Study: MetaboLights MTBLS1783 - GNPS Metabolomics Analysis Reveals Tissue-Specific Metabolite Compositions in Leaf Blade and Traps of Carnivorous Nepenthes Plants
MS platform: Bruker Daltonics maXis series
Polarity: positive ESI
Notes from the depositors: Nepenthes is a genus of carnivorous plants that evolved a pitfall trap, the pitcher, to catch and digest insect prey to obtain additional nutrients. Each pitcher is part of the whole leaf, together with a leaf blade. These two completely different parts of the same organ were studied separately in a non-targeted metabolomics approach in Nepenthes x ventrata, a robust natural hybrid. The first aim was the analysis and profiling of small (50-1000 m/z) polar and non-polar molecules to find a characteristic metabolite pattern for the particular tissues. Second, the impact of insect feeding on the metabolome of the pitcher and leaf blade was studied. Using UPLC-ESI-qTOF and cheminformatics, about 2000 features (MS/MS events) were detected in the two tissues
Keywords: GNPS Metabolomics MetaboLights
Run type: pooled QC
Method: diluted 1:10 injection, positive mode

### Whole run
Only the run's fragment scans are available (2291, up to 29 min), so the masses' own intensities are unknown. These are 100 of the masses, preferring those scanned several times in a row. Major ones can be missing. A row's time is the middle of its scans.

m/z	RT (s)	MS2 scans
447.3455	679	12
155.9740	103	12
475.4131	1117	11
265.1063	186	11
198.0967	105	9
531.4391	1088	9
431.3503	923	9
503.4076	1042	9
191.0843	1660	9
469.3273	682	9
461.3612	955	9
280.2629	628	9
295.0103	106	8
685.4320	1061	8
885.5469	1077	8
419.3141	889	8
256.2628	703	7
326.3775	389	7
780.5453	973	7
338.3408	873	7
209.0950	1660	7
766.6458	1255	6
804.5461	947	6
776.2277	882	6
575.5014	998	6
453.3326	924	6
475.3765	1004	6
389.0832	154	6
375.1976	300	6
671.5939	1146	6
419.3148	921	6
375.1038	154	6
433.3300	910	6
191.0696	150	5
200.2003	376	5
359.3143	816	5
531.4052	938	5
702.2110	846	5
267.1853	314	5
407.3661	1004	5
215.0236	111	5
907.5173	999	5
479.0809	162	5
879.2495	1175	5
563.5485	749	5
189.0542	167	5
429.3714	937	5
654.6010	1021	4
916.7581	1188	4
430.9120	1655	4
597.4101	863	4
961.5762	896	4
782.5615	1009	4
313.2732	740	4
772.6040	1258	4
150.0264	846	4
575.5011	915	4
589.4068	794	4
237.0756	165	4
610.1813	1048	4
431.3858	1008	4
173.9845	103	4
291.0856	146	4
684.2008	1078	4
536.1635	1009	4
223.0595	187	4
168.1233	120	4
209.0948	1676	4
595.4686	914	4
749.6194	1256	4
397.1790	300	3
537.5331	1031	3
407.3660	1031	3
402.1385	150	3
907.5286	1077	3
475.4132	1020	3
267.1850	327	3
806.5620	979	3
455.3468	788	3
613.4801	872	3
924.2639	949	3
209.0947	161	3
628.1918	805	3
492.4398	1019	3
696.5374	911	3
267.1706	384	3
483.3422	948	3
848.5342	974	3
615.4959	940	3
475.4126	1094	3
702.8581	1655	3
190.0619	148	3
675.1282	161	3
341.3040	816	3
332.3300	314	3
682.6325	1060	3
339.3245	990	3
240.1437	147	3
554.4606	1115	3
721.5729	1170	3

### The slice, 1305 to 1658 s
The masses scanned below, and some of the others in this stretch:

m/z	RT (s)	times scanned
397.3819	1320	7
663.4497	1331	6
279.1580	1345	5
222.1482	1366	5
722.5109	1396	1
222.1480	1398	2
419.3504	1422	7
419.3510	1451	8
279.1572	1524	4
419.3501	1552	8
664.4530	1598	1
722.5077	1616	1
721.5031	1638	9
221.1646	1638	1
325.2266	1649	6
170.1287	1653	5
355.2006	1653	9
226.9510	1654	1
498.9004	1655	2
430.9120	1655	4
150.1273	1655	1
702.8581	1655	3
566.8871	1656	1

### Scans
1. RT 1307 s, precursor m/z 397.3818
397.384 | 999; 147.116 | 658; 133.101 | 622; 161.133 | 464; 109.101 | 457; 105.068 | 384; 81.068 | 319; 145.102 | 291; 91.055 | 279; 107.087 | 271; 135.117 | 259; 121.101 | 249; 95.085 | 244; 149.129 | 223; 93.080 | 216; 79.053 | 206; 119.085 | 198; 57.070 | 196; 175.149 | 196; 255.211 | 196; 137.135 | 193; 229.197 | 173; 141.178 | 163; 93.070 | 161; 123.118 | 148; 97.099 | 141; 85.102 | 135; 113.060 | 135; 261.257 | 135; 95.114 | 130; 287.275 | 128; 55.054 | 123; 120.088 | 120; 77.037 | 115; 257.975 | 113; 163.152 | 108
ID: Composition C29H49+; not identified further. Estimated probability 0.99. Likely class: Steroids and steroid derivatives.
Candidates for C29H52O2 [M+H-2H2O]+, with the chance of each:
0.06 CCC(CCC(C)C1CCC2C3CCC4CC(O)CCC4(C)C3CC(O)C12C)C(C)C
0.05 Stigmastane-3,6-diol, CCC(CCC(C)C1CCC2C3CC(O)C4CC(O)CCC4(C)C3CCC12C)C(C)C
0.89 something else
Peak formulas, by exact mass:
55.054: C4H7+
57.070: C4H9+
85.102: C6H13+
91.055: C7H7+
93.070: C7H9+
95.085: C7H11+
109.101: C8H13+
119.085: C9H11+
121.101: C9H13+
123.118: C9H15+
133.101: C10H13+
135.117: C10H15+
145.102: C11H13+
147.116: C11H15+
161.133: C12H17+
255.211: C19H27+ (C10H22 lost)
261.257: C19H33+ (C10H16 lost)
287.275: C21H35+ (C8H14 lost)
397.384: C29H49+ (precursor)

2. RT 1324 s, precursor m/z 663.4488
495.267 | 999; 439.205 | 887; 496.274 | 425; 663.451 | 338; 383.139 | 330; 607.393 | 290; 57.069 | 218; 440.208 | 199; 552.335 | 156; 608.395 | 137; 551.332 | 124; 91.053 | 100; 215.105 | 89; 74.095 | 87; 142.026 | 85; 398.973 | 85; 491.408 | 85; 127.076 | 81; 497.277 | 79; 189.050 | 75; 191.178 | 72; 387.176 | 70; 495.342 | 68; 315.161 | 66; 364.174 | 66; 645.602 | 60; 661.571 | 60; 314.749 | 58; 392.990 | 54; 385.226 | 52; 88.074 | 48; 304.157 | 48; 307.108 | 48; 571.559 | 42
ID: [M+H]+ of C42H63O4P. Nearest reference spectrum Tris(2,4-di-tert-butylphenyl)phosphate, CC(C)(C)c1ccc(OP(=O)(Oc2ccc(C(C)(C)C)cc2C(C)(C)C)Oc2ccc(C(C)(C)C)cc2C(C)(C)C)c(C(C)(C)C)c1; the fit is partial, so an isomer is as likely. (Organic acids and derivatives / Organic phosphoric acids and derivatives).
Peak formulas, by exact mass:
383.139: C22H24O4P+
439.205: C26H32O4P+
495.267: C30H40O4P+ (C12H24 lost)
496.274: C30H41O4P+•
552.335: C34H49O4P+•
607.393: C38H56O4P+ (C4H8 lost)
663.451: C42H64O4P+ (precursor)

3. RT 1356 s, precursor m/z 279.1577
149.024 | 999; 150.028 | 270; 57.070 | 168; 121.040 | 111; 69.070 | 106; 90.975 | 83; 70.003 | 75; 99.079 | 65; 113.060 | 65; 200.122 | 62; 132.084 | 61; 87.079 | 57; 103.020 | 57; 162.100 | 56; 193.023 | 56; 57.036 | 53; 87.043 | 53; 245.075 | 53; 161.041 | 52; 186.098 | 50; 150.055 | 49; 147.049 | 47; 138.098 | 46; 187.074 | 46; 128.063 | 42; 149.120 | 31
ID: Ion C16H23O4+, likely [M+H]+ of C16H22O4; structure open. Estimated probability 0.90. Likely class: Benzene and substituted derivatives.
Candidates for C16H22O4 [M+H]+, with the chance of each:
0.35 Dibutyl phthalate, CCCCOC(=O)c1ccccc1C(=O)OCCCC
0.06 Diisobutyl phthalate, CC(C)COC(=O)c1ccccc1C(=O)OCC(C)C
0.59 something else
Peak formulas, by exact mass:
57.070: C4H9+
69.070: C5H9+
87.043: C4H7O2+ (C12H16O2 lost)
113.060: C6H9O2+ (C10H14O2 lost)
149.024: C8H5O3+ (C8H18O lost)

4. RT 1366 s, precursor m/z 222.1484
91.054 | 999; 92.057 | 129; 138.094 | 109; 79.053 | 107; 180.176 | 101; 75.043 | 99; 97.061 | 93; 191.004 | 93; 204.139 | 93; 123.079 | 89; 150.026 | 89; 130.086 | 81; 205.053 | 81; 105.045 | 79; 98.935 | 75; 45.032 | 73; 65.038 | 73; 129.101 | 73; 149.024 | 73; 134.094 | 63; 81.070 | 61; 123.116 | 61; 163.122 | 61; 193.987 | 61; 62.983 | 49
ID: Composition C13H20NO2+; not identified further. Estimated probability 0.98.
Peak formulas, by exact mass:
65.038: C5H5+ (C8H15NO2 lost)
79.053: C6H7+ (C7H13NO2 lost)
81.070: C6H9+ (C7H11NO2 lost)
91.054: C7H7+ (C6H13NO2 lost)
123.116: C9H15+ (C4H5NO2 lost)
130.086: C6H12NO2+ (C7H8 lost)
204.139: C13H18NO+ (H2O lost)

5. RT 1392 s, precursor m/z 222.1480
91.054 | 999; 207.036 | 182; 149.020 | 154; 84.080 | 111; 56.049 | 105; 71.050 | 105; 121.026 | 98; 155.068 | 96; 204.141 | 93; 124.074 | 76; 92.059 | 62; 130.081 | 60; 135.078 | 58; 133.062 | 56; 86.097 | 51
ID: Composition C13H20NO2+; not identified further. Estimated probability 0.97.
Peak formulas, by exact mass:
56.049: C3H6N+ (C10H14O2 lost)
71.050: C4H7O+ (C9H13NO lost)
84.080: C5H10N+ (C8H10O2 lost)
86.097: C5H12N+ (C8H8O2 lost)
91.054: C7H7+ (C6H13NO2 lost)

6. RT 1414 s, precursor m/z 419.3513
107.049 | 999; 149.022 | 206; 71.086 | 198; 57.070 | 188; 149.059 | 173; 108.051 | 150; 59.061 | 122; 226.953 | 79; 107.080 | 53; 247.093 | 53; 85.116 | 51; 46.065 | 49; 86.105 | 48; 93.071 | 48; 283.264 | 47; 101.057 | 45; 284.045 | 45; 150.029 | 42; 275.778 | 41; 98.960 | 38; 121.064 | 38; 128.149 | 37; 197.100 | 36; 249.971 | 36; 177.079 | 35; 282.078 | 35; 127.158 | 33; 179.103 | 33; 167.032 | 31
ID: Ion C27H47O3+, likely [M+H]+ of C27H46O3; structure open. Estimated probability 0.95. Likely class: Fatty Acyls.
Candidates for C27H46O3 [M+H]+, with the chance of each:
0.16 octadecyl 3-(4-hydroxyphenyl)propanoate, CCCCCCCCCCCCCCCCCCOC(=O)CCc1ccc(O)cc1
0.84 something else
Peak formulas, by exact mass:
57.070: C4H9+
71.086: C5H11+
93.071: C7H9+
107.049: C7H7O+
149.059: C9H9O2+
283.264: C18H35O2+ (C9H12O lost)

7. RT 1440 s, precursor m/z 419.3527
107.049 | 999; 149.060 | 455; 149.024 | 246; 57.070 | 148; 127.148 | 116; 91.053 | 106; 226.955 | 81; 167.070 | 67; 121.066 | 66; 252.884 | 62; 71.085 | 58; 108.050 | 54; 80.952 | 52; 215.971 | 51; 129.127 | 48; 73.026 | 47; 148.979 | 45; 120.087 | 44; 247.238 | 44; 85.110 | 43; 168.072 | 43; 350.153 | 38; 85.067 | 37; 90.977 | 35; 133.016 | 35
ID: Ion C27H47O3+, likely [M+H]+ of C27H46O3; structure open. Estimated probability 0.95.
Candidates for C27H46O3 [M+H]+, with the chance of each:
0.34 octadecyl 3-(4-hydroxyphenyl)propanoate, CCCCCCCCCCCCCCCCCCOC(=O)CCc1ccc(O)cc1
0.04 3-(4-octadecoxyphenyl)propanoic acid, CCCCCCCCCCCCCCCCCCOc1ccc(CCC(=O)O)cc1
0.62 something else
Peak formulas, by exact mass:
57.070: C4H9+
71.085: C5H11+
91.053: C7H7+
107.049: C7H7O+
121.066: C8H9O+
127.148: C9H19+
129.127: C8H17O+
149.060: C9H9O2+
167.070: C9H11O3+

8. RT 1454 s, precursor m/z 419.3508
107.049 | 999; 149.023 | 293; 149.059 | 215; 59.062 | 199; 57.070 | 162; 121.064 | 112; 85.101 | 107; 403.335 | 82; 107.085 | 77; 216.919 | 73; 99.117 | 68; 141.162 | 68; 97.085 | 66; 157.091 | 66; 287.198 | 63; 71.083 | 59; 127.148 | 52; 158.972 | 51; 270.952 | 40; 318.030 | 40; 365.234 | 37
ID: Ion C27H47O3+, likely [M+H]+ of C27H46O3; structure open. Estimated probability 0.96.
Candidates for C27H46O3 [M+H]+, with the chance of each:
0.34 octadecyl 3-(4-hydroxyphenyl)propanoate, CCCCCCCCCCCCCCCCCCOC(=O)CCc1ccc(O)cc1
0.04 3-(4-octadecoxyphenyl)propanoic acid, CCCCCCCCCCCCCCCCCCOc1ccc(CCC(=O)O)cc1
0.62 something else
Peak formulas, by exact mass:
57.070: C4H9+
85.101: C6H13+
99.117: C7H15+
107.049: C7H7O+
107.085: C8H11+
121.064: C8H9O+
127.148: C9H19+
149.059: C9H9O2+

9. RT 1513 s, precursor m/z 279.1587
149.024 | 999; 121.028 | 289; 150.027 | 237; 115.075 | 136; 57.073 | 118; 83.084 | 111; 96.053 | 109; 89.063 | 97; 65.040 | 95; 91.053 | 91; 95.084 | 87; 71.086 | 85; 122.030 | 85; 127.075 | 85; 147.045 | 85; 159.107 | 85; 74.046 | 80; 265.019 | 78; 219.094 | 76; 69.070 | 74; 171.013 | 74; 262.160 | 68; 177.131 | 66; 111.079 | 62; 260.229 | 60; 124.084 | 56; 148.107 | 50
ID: Ion C16H23O4+, likely [M+H]+ of C16H22O4; structure open. Estimated probability 0.90. Likely class: Benzene and substituted derivatives.
Candidates for C16H22O4 [M+H]+, with the chance of each:
0.26 Dibutyl phthalate, CCCCOC(=O)c1ccccc1C(=O)OCCCC
0.08 Diisobutyl phthalate, CC(C)COC(=O)c1ccccc1C(=O)OCC(C)C
0.06 Octyl hydrogen phthalate, CCCCCCCCOC(=O)c1ccccc1C(=O)O
0.60 something else
Peak formulas, by exact mass:
69.070: C5H9+
71.086: C5H11+
111.079: C7H11O+ (C9H12O3 lost)
115.075: C6H11O2+ (C10H12O2 lost)
121.028: C7H5O2+ (C9H18O2 lost)
127.075: C7H11O2+ (C9H12O2 lost)
147.045: C9H7O2+ (C7H16O2 lost)
149.024: C8H5O3+ (C8H18O lost)

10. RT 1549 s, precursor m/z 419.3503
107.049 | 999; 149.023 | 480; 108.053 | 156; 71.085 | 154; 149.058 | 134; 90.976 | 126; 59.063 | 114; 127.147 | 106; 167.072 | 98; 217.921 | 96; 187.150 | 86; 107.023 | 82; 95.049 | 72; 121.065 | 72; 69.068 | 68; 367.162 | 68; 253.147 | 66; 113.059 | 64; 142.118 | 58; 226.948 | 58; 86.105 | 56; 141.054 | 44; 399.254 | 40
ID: Composition C27H47O3+; not identified further. Estimated probability 0.98.
Candidates for C27H46O3 [M+H]+, with the chance of each:
0.11 octadecyl 3-(4-hydroxyphenyl)propanoate, CCCCCCCCCCCCCCCCCCOC(=O)CCc1ccc(O)cc1
0.89 something else
Peak formulas, by exact mass:
71.085: C5H11+
95.049: C6H7O+
107.049: C7H7O+
113.059: C6H9O2+
121.065: C8H9O+
141.054: C7H9O3+

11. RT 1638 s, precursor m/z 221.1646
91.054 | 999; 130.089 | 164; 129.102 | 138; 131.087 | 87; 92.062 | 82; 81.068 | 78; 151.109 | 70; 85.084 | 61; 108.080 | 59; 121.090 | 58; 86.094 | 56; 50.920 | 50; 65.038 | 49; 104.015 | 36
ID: Tentative composition C13H21N2O+. A better scan would help confirm this. Estimated probability 0.87.
Peak formulas, by exact mass:
65.038: C5H5+ (C8H16N2O lost)
91.054: C7H7+ (C6H14N2O lost)
108.080: C7H10N+ (C6H11NO lost)
129.102: C6H13N2O+ (C7H8 lost)

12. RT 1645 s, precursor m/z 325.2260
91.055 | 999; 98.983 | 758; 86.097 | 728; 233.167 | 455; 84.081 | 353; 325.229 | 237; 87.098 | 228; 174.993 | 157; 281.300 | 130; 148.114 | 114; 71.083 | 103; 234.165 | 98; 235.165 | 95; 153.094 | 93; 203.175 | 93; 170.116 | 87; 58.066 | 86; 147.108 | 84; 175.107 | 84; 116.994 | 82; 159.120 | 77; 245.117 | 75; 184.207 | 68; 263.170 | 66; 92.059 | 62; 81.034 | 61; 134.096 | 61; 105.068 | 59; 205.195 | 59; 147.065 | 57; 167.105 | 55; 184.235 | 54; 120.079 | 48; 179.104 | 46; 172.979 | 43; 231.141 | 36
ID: Likely Denatonium, CC[N+](CC)(CC(=O)Nc1c(C)cccc1C)Cc1ccccc1 (C21H29N2O, [M]+). Estimated probability 0.84. Likely class: Carboxylic acids and derivatives. A better scan would help confirm this.
Candidates for C21H29N2O [M]+, with the chance of each:
0.84 Denatonium, CC[N+](CC)(CC(=O)Nc1c(C)cccc1C)Cc1ccccc1
0.16 something else
Peak formulas, by exact mass:
58.066: C3H8N+
81.034: C5H5O+
84.081: C5H10N+
86.097: C5H12N+
91.055: C7H7+ benzyl/tropylium
134.096: C9H12N+ (C12H17NO lost)
205.195: C15H25+ (C6H4N2O lost)
325.229: C21H29N2O+ (precursor)

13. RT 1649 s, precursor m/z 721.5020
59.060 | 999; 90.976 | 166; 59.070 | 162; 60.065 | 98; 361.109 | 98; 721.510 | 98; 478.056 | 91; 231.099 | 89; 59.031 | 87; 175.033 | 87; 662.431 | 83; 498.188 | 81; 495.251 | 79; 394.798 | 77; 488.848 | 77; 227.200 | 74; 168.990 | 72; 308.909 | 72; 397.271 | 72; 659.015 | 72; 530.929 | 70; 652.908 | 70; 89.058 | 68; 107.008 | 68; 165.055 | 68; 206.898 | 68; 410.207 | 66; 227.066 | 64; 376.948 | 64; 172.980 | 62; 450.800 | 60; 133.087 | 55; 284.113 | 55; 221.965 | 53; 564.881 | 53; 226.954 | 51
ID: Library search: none. Formula: undetermined. Low-mass fragments fit 133.087 C6H13O3+, 59.060 C2H7N2+.

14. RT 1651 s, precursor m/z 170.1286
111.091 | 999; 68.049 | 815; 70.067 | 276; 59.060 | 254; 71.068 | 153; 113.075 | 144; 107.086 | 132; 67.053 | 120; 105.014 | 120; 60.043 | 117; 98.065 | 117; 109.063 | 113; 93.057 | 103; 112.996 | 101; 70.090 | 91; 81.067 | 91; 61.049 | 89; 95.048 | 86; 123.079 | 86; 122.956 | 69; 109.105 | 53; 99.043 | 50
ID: Tentative composition C8H16N3O+. Estimated probability 0.79.
Peak formulas, by exact mass:
59.060: C2H7N2+ (C6H9NO lost)
67.053: C5H7+ (C3H9N3O lost)
68.049: C4H6N+ (C4H10N2O lost)
93.057: C6H7N+•
109.063: C5H7N3+•
111.091: C6H11N2+ (C2H5NO lost)

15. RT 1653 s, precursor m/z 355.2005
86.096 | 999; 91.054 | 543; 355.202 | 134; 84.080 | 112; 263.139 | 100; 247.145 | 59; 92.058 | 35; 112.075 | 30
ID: Tentative composition C21H27N2O3+. The call may need more than this one scan. Estimated probability 0.52.
Peak formulas, by exact mass:
84.080: C5H10N+
86.096: C5H12N+
91.054: C7H7+
247.145: C14H19N2O2+ (C7H8O lost)
263.139: C14H19N2O3+ (C7H8 lost)
355.202: C21H27N2O3+ (precursor)

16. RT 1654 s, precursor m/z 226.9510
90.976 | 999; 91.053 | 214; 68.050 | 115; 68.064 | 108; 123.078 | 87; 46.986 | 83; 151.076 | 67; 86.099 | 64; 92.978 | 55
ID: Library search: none. Formula: undetermined.

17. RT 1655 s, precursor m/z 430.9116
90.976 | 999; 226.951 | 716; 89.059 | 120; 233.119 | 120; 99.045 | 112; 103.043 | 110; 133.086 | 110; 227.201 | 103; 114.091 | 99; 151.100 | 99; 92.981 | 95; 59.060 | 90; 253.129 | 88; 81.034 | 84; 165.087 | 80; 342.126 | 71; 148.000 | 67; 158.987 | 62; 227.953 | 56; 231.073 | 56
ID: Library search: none. Formula: undetermined. Low-mass fragments fit 133.086 C6H13O3+, 89.059 C4H9O2+, 81.034 C5H5O+, 59.060 C2H7N2+.

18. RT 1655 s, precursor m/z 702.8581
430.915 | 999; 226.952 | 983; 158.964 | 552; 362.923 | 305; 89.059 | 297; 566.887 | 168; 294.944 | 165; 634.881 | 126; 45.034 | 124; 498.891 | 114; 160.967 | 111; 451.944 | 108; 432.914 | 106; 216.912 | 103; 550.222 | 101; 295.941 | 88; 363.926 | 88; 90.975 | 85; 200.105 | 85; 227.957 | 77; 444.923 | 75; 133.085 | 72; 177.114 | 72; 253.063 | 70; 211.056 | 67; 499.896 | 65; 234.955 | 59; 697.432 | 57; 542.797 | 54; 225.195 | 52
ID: Reads as salt cluster ion. Estimated probability 0.91.

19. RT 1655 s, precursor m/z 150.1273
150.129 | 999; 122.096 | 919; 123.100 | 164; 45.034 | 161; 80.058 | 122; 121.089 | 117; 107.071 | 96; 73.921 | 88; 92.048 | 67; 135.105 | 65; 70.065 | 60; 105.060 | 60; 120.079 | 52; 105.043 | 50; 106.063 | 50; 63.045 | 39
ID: Composition C10H16N+; not identified further. A better scan would help confirm this. Estimated probability 0.97.
Peak formulas, by exact mass:
70.065: C4H8N+ (C6H8 lost)
121.089: C8H11N+•
122.096: C8H12N+ (C2H4 lost)
150.129: C10H16N+ (precursor)

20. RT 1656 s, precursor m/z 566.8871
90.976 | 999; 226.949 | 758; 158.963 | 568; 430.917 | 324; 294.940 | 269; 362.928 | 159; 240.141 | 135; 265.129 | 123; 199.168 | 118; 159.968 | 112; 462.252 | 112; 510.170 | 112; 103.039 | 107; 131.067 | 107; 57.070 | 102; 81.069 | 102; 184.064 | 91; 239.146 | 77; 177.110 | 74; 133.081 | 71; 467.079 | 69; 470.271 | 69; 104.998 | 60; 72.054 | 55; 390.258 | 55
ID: Reads as salt cluster ion. Estimated probability 0.80.

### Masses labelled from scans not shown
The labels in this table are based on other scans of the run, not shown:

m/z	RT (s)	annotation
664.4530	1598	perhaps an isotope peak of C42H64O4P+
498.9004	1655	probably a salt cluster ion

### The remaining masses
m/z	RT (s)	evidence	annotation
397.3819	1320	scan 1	C29H49+
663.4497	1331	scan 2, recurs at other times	tentatively Tris(2,4-di-tert-butylphenyl)phosphate or an isomer, C42H63O4P [M+H]+, usually a lab contaminant (perhaps background, or a peak's tail)
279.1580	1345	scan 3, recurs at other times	probably C16H22O4 [M+H]+ (perhaps background, or a peak's tail)
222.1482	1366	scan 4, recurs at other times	C13H20NO2+ (perhaps background, or a peak's tail)
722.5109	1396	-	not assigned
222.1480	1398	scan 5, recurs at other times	C13H20NO2+ (perhaps background, or a peak's tail)
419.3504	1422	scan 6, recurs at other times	probably C27H46O3 [M+H]+ (perhaps background, or a peak's tail)
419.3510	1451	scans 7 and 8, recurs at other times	probably C27H46O3 [M+H]+ (perhaps background, or a peak's tail)
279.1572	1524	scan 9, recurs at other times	probably C16H22O4 [M+H]+ (perhaps background, or a peak's tail)
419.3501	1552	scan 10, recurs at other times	C27H47O3+ (perhaps background, or a peak's tail)
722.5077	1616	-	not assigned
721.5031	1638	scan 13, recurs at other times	not assigned (perhaps background, or a peak's tail)
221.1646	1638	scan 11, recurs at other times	tentatively C13H21N2O+ (perhaps background, or a peak's tail)
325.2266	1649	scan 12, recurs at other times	likely Denatonium, C21H29N2O [M]+, usually a lab contaminant (perhaps background, or a peak's tail)
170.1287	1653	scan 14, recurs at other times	tentatively C8H16N3O+ (perhaps background, or a peak's tail)
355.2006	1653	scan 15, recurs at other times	tentatively C21H27N2O3+ (perhaps background, or a peak's tail)
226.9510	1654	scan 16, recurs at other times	not assigned (perhaps background, or a peak's tail)
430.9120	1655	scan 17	not assigned
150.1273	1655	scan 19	probably C10H16N+
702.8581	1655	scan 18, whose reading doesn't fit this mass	not assigned
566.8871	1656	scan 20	probably a salt cluster ion